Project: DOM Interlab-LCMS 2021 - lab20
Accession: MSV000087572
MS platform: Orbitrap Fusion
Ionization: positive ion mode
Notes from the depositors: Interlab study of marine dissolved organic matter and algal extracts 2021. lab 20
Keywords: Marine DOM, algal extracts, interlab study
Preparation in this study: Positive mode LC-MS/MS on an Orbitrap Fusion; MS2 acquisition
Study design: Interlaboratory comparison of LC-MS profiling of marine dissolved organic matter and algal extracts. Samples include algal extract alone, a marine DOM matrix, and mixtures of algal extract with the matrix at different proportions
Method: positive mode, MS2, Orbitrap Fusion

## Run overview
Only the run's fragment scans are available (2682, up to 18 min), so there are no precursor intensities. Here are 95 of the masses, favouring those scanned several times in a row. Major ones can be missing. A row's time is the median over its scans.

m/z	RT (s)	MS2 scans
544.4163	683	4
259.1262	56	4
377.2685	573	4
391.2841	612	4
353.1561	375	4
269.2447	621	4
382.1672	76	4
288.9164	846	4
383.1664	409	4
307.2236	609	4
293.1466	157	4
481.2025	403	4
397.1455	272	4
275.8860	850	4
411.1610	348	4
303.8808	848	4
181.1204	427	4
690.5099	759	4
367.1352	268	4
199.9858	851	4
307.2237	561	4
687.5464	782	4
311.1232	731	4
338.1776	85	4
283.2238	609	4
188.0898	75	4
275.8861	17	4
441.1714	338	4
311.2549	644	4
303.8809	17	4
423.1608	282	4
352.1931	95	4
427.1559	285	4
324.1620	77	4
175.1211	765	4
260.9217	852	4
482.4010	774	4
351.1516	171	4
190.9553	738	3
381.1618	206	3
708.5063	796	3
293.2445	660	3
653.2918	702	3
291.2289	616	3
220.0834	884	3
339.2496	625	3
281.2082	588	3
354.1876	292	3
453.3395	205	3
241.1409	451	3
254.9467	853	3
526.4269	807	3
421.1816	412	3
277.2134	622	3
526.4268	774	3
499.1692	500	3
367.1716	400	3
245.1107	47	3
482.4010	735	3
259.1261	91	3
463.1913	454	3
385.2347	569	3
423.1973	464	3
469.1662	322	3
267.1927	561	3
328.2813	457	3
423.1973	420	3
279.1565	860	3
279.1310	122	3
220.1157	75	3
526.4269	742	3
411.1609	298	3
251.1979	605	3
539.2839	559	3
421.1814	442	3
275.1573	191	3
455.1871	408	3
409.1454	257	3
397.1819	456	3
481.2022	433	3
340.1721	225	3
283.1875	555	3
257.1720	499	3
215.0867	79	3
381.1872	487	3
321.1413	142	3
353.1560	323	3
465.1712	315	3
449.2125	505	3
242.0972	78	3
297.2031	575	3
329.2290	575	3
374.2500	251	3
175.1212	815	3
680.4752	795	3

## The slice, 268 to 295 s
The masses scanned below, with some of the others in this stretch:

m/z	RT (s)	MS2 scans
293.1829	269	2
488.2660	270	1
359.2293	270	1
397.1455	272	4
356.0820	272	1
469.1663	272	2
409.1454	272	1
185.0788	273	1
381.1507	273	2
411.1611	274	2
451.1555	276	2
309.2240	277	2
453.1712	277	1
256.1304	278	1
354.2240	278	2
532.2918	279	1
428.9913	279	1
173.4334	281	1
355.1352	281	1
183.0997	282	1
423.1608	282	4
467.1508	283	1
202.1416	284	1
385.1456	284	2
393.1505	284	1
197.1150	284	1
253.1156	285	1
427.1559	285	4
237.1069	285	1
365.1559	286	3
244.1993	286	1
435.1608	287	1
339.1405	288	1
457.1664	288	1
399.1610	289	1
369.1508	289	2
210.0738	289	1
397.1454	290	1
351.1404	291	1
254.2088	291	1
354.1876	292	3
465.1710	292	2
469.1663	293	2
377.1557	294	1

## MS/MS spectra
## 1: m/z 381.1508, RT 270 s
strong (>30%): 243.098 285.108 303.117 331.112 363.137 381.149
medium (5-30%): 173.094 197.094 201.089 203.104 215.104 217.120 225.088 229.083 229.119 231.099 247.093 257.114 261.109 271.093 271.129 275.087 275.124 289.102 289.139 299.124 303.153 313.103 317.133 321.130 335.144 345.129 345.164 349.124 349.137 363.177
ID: Ion C19H25O8+, likely [M+H]+ of C19H24O8; structure open.
Peak formulas, by exact mass: m/z 173.094 C12H13O+; m/z 197.094 C14H13O+; m/z 201.089 C13H13O2+; m/z 203.104 C13H15O2+; m/z 215.104 C14H15O2+; m/z 217.120 C14H17O2+; m/z 229.083 C14H13O3+; m/z 229.119 C15H17O2+; m/z 231.099 C14H15O3+; m/z 243.098 C15H15O3+; m/z 247.093 C14H15O4+; m/z 257.114 C16H17O3+; m/z 261.109 C15H17O4+; m/z 271.093 C16H15O4+; m/z 271.129 C17H19O3+; m/z 275.087 C15H15O5+; m/z 275.124 C16H19O4+; m/z 285.108 C17H17O4+; m/z 299.124 C18H19O4+; m/z 313.103 C18H17O5+; m/z 317.133 C18H21O5+; m/z 321.130 C17H21O6+; m/z 345.129 C19H21O6+; m/z 349.124 C18H21O7+; m/z 381.149 precursor

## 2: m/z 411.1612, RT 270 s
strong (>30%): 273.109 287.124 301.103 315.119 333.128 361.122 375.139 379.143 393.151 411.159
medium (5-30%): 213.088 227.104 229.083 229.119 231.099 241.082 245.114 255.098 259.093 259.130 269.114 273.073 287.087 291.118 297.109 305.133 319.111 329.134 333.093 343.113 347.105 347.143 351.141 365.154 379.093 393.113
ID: Ion C20H27O9+, likely [M+H]+ of C20H26O9; structure open.
Peak formulas, by exact mass: m/z 213.088 C14H13O2+; m/z 227.104 C15H15O2+; m/z 229.083 C14H13O3+; m/z 229.119 C15H17O2+; m/z 231.099 C14H15O3+; m/z 245.114 C15H17O3+; m/z 259.093 C15H15O4+; m/z 259.130 C16H19O3+; m/z 269.114 C17H17O3+; m/z 273.109 C16H17O4+; m/z 287.124 C17H19O4+; m/z 297.109 C18H17O4+; m/z 301.103 C17H17O5+; m/z 315.119 C18H19O5+; m/z 329.134 C19H21O5+; m/z 333.093 C17H17O7+; m/z 343.113 C19H19O6+; m/z 351.141 C18H23O7+; m/z 365.154 C19H25O7+; m/z 375.139 C20H23O7+; m/z 393.151 C20H25O8+; m/z 411.159 precursor

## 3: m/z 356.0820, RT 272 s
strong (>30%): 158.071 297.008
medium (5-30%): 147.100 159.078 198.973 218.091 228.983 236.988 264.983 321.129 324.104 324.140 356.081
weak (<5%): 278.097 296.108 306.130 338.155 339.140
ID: Losses from the precursor: C3H9N to 297.008. Small ions: 147.100 C7H15O3+. Ranked ion formulas (unconfirmed): C16H23BrNO3+, score 0.18; C10H19N3O9P+, score 0.10. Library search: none.

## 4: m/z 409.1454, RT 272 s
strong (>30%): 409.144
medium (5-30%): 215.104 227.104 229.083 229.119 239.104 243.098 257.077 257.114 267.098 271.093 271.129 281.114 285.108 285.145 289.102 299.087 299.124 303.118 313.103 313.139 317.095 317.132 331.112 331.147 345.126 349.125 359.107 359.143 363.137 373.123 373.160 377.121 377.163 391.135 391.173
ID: Ion formula C20H25O9+; adduct and structure open.
Peak formulas, by exact mass: m/z 215.104 C14H15O2+; m/z 227.104 C15H15O2+; m/z 229.083 C14H13O3+; m/z 229.119 C15H17O2+; m/z 239.104 C16H15O2+; m/z 243.098 C15H15O3+; m/z 257.077 C15H13O4+; m/z 257.114 C16H17O3+; m/z 267.098 C17H15O3+; m/z 271.093 C16H15O4+; m/z 271.129 C17H19O3+; m/z 281.114 C18H17O3+; m/z 285.108 C17H17O4+; m/z 285.145 C18H21O3+; m/z 299.087 C17H15O5+; m/z 299.124 C18H19O4+; m/z 303.118 C17H19O5+; m/z 313.103 C18H17O5+; m/z 313.139 C19H21O4+; m/z 349.125 C18H21O7+; m/z 373.123 C20H21O7+; m/z 391.135 C20H23O8+; m/z 409.144 precursor

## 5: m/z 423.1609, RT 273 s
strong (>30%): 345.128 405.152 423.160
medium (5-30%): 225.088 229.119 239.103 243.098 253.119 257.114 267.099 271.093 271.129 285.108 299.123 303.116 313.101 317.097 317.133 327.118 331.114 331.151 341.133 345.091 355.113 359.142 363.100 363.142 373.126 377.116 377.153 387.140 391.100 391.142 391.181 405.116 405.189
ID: Ion C21H27O9+, likely [M+H]+ of C21H26O9; structure open.

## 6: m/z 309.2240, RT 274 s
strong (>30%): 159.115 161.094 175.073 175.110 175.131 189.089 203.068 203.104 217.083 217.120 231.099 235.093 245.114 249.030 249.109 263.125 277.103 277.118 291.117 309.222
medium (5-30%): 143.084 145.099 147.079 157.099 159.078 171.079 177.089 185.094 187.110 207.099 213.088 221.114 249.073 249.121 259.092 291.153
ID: Ion formula C15H33O6+; adduct and structure open. A better scan would help confirm this. Much of the strong signal is not assigned to this ion.

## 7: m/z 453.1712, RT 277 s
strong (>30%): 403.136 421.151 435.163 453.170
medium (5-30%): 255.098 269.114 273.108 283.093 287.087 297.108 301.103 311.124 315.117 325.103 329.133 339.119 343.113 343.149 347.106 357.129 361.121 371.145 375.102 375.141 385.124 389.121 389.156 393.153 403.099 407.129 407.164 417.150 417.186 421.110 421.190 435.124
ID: Ion C22H29O10+, likely [M+H]+ of C22H28O10; structure open.
Peak formulas, by exact mass: m/z 255.098 C16H15O3+; m/z 269.114 C17H17O3+; m/z 273.108 C16H17O4+; m/z 287.087 C16H15O5+; m/z 301.103 C17H17O5+; m/z 311.124 C19H19O4+; m/z 325.103 C19H17O5+; m/z 329.133 C19H21O5+; m/z 339.119 C20H19O5+; m/z 343.113 C19H19O6+; m/z 343.149 C20H23O5+; m/z 357.129 C20H21O6+; m/z 371.145 C21H23O6+; m/z 375.102 C19H19O8+; m/z 375.141 C20H23O7+; m/z 385.124 C21H21O7+; m/z 389.156 C21H25O7+; m/z 407.129 C20H23O9+; m/z 407.164 C21H27O8+; m/z 417.150 C22H25O8+; m/z 453.170 precursor

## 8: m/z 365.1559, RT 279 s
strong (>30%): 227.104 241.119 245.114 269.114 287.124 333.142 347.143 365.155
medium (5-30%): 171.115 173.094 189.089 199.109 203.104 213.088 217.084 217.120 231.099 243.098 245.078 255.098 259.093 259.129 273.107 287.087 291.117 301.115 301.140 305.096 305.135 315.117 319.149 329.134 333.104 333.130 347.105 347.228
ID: Ion C19H25O7+, likely [M+H]+ of C19H24O7; structure open.
Peak formulas, by exact mass: m/z 171.115 C13H15+; m/z 173.094 C12H13O+; m/z 189.089 C12H13O2+; m/z 199.109 C14H15O+; m/z 203.104 C13H15O2+; m/z 213.088 C14H13O2+; m/z 217.084 C13H13O3+; m/z 217.120 C14H17O2+; m/z 227.104 C15H15O2+; m/z 231.099 C14H15O3+; m/z 241.119 C16H17O2+; m/z 243.098 C15H15O3+; m/z 245.078 C14H13O4+; m/z 245.114 C15H17O3+; m/z 255.098 C16H15O3+; m/z 259.093 C15H15O4+; m/z 259.129 C16H19O3+; m/z 269.114 C17H17O3+; m/z 287.087 C16H15O5+; m/z 287.124 C17H19O4+; m/z 301.140 C18H21O4+; m/z 305.135 C17H21O5+; m/z 319.149 C18H23O5+; m/z 329.134 C19H21O5+; m/z 333.130 C18H21O6+; m/z 365.155 precursor

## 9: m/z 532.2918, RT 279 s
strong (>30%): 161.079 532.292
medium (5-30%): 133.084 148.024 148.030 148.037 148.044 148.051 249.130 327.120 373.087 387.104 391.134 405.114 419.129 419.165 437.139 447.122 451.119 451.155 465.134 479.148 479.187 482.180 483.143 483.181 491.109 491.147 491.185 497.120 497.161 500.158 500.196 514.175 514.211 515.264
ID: Losses from the precursor: NH3 to 515.264. Small ions: 133.084 C6H13O3+. Often a marker: 133.084 (polyethylene glycol unit); isomers are possible. No formula scored well. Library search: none.

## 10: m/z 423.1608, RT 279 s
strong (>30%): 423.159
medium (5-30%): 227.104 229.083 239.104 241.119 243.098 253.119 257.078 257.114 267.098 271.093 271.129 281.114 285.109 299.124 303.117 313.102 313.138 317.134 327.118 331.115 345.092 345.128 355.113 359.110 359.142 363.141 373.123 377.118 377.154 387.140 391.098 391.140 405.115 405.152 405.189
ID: Ion C21H27O9+, likely [M+H]+ of C21H26O9; structure open.
Peak formulas, by exact mass: m/z 227.104 C15H15O2+; m/z 229.083 C14H13O3+; m/z 239.104 C16H15O2+; m/z 241.119 C16H17O2+; m/z 243.098 C15H15O3+; m/z 253.119 C17H17O2+; m/z 257.078 C15H13O4+; m/z 257.114 C16H17O3+; m/z 271.093 C16H15O4+; m/z 271.129 C17H19O3+; m/z 281.114 C18H17O3+; m/z 285.109 C17H17O4+; m/z 299.124 C18H19O4+; m/z 313.102 C18H17O5+; m/z 317.134 C18H21O5+; m/z 327.118 C19H19O5+; m/z 331.115 C18H19O6+; m/z 345.092 C18H17O7+; m/z 355.113 C20H19O6+; m/z 359.110 C19H19O7+; m/z 373.123 C20H21O7+; m/z 377.118 C19H21O8+; m/z 377.154 C20H25O7+; m/z 387.140 C21H23O7+; m/z 423.159 precursor

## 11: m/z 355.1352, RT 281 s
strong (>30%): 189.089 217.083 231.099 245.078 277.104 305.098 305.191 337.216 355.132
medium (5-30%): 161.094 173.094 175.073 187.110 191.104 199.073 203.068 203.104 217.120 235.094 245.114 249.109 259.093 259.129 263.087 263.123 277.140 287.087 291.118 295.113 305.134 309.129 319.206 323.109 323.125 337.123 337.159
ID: Ion C17H23O8+, likely [M+H]+ of C17H22O8; structure open.
Peak formulas, by exact mass: m/z 161.094 C11H13O+; m/z 173.094 C12H13O+; m/z 175.073 C11H11O2+; m/z 187.110 C13H15O+; m/z 189.089 C12H13O2+; m/z 191.104 C12H15O2+; m/z 203.068 C12H11O3+; m/z 203.104 C13H15O2+; m/z 217.083 C13H13O3+; m/z 217.120 C14H17O2+; m/z 231.099 C14H15O3+; m/z 235.094 C13H15O4+; m/z 245.078 C14H13O4+; m/z 245.114 C15H17O3+; m/z 249.109 C14H17O4+; m/z 259.093 C15H15O4+; m/z 259.129 C16H19O3+; m/z 263.087 C14H15O5+; m/z 277.104 C15H17O5+; m/z 277.140 C16H21O4+; m/z 287.087 C16H15O5+; m/z 305.098 C16H17O6+; m/z 309.129 C16H21O6+; m/z 323.109 C16H19O7+; m/z 355.132 precursor

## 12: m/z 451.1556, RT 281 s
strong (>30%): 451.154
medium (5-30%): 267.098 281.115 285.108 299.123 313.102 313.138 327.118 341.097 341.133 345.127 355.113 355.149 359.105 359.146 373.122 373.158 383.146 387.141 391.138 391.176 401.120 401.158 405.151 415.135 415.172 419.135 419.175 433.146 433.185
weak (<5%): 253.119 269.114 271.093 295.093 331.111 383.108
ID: Ion formula C22H27O10+; adduct and structure open. A better scan would help confirm this.

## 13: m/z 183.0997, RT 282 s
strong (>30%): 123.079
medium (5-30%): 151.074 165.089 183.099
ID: Ion formula C10H15O3+; adduct and structure open.
Peak formulas, by exact mass: m/z 123.079 C8H11O+; m/z 151.074 C9H11O2+; m/z 165.089 C10H13O2+; m/z 183.099 precursor

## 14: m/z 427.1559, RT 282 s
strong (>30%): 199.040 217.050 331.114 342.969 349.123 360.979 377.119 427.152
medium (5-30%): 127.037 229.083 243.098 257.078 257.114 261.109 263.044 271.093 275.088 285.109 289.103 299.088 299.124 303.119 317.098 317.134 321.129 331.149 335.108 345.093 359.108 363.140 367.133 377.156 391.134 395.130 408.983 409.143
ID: Losses from the precursor: CH4O to 395.130, 2 H2O to 391.134, CH2O2 + H2O to 363.140. Small ions: 127.037 C6H7O3+. No formula scored well. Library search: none.

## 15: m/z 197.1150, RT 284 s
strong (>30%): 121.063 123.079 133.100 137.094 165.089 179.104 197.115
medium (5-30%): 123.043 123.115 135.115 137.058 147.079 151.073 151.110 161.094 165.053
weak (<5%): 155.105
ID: Ion formula C11H17O3+; adduct and structure open.
Peak formulas, by exact mass: m/z 121.063 C8H9O+; m/z 123.043 C7H7O2+; m/z 123.079 C8H11O+; m/z 123.115 C9H15+; m/z 133.100 C10H13+; m/z 135.115 C10H15+; m/z 137.058 C8H9O2+; m/z 137.094 C9H13O+; m/z 147.079 C10H11O+; m/z 151.073 C9H11O2+; m/z 151.110 C10H15O+; m/z 155.105 C9H15O2+; m/z 161.094 C11H13O+; m/z 165.089 C10H13O2+; m/z 179.104 C11H15O2+; m/z 197.115 precursor

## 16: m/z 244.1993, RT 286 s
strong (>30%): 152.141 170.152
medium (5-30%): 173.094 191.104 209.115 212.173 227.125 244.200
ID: Losses from the precursor: CH4O to 212.173. Small ions: 170.152 C10H20NO+, 152.141 C10H18N+. Ranked ion formulas (unconfirmed): C12H26N3O2+, score 0.19. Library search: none.

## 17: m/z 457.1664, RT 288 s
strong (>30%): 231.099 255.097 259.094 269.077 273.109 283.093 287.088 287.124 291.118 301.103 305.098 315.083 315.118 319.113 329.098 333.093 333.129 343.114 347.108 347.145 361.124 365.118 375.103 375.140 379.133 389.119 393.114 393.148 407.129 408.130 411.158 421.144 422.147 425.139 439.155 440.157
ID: Ion C21H29O11+, likely [M+H]+ of C21H28O11; structure open.
Peak formulas, by exact mass: m/z 231.099 C14H15O3+; m/z 259.094 C15H15O4+; m/z 273.109 C16H17O4+; m/z 287.124 C17H19O4+; m/z 291.118 C16H19O5+; m/z 305.098 C16H17O6+; m/z 315.118 C18H19O5+; m/z 319.113 C17H19O6+; m/z 329.098 C18H17O6+; m/z 333.129 C18H21O6+; m/z 343.114 C19H19O6+; m/z 347.108 C18H19O7+; m/z 347.145 C19H23O6+; m/z 361.124 C19H21O7+; m/z 365.118 C18H21O8+; m/z 375.103 C19H19O8+; m/z 375.140 C20H23O7+; m/z 379.133 C19H23O8+; m/z 389.119 C20H21O8+; m/z 393.114 C19H21O9+; m/z 407.129 C20H23O9+; m/z 421.144 C21H25O9+; m/z 425.139 C20H25O10+; m/z 439.155 C21H27O10+

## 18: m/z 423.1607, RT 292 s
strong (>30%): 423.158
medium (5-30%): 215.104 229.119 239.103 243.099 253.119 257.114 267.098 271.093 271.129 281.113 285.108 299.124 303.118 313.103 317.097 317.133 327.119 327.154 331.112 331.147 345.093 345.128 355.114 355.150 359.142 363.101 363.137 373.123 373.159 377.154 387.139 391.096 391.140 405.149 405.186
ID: Ion C21H27O9+, likely [M+H]+ of C21H26O9; structure open.
Peak formulas, by exact mass: m/z 215.104 C14H15O2+; m/z 229.119 C15H17O2+; m/z 239.103 C16H15O2+; m/z 243.099 C15H15O3+; m/z 253.119 C17H17O2+; m/z 257.114 C16H17O3+; m/z 271.093 C16H15O4+; m/z 271.129 C17H19O3+; m/z 281.113 C18H17O3+; m/z 285.108 C17H17O4+; m/z 299.124 C18H19O4+; m/z 303.118 C17H19O5+; m/z 313.103 C18H17O5+; m/z 327.119 C19H19O5+; m/z 327.154 C20H23O4+; m/z 345.093 C18H17O7+; m/z 345.128 C19H21O6+; m/z 355.114 C20H19O6+; m/z 373.123 C20H21O7+; m/z 377.154 C20H25O7+; m/z 387.139 C21H23O7+; m/z 405.149 C21H25O8+; m/z 423.158 precursor

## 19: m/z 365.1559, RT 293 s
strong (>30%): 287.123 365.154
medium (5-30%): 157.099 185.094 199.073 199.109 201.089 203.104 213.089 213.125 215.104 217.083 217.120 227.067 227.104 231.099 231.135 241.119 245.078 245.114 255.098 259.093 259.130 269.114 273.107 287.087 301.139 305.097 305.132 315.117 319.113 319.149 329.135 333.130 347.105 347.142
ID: Ion C19H25O7+, likely [M+H]+ of C19H24O7; structure open.
Peak formulas, by exact mass: m/z 157.099 C12H13+; m/z 185.094 C13H13O+; m/z 199.073 C13H11O2+; m/z 199.109 C14H15O+; m/z 201.089 C13H13O2+; m/z 203.104 C13H15O2+; m/z 213.089 C14H13O2+; m/z 213.125 C15H17O+; m/z 215.104 C14H15O2+; m/z 217.083 C13H13O3+; m/z 217.120 C14H17O2+; m/z 227.104 C15H15O2+; m/z 231.099 C14H15O3+; m/z 231.135 C15H19O2+; m/z 241.119 C16H17O2+; m/z 245.078 C14H13O4+; m/z 245.114 C15H17O3+; m/z 255.098 C16H15O3+; m/z 259.093 C15H15O4+; m/z 259.130 C16H19O3+; m/z 269.114 C17H17O3+; m/z 287.087 C16H15O5+; m/z 287.123 C17H19O4+; m/z 301.139 C18H21O4+; m/z 319.113 C17H19O6+; m/z 319.149 C18H23O5+; m/z 329.135 C19H21O5+; m/z 333.130 C18H21O6+; m/z 365.154 precursor

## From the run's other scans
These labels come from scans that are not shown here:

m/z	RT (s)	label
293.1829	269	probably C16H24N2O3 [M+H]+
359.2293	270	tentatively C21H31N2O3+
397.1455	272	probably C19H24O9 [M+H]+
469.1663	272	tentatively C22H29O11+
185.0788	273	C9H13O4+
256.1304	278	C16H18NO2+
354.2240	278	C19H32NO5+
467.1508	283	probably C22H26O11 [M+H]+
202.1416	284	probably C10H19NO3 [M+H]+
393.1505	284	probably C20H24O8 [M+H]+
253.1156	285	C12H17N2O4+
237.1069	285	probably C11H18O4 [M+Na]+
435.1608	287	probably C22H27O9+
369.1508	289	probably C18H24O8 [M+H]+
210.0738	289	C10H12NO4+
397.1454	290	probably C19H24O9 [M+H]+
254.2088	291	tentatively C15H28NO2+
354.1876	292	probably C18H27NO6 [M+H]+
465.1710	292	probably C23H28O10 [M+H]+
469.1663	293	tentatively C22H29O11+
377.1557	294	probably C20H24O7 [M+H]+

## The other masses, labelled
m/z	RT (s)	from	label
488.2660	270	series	likely a PEG-type polymer or detergent, in a series 44.026 Da apart in neutral mass
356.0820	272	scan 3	not assigned
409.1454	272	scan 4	C20H25O9+
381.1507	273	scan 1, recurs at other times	probably C19H24O8 [M+H]+ (perhaps background, or a peak's tail)
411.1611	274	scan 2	probably C20H26O9 [M+H]+
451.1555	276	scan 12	probably C22H27O10+
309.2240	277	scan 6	probably C15H33O6+ (the spectrum may be mixed)
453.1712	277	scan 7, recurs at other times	probably C22H28O10 [M+H]+ (perhaps background, or a peak's tail)
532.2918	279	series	likely a PEG-type polymer or detergent, in a series 44.026 Da apart in neutral mass
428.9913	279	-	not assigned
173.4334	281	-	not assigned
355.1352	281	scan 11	probably C17H22O8 [M+H]+
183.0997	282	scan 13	C10H15O3+
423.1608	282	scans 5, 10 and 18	probably C21H26O9 [M+H]+
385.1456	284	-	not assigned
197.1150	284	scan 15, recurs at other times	C11H17O3+ (perhaps background, or a peak's tail)
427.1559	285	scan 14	not assigned
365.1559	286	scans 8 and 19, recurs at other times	probably C19H24O7 [M+H]+ (perhaps background, or a peak's tail)
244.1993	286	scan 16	not assigned
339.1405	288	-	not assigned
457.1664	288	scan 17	probably C21H28O11 [M+H]+
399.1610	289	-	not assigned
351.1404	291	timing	probably [M+H-H2O]+ of the molecule that gives 369.1508 (C18H24O8)

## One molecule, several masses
- At 289 s, 2 masses probably come from one molecule, C18H24O8: 369.1508 [M+H]+ and 351.1404 [M+H-H2O]+.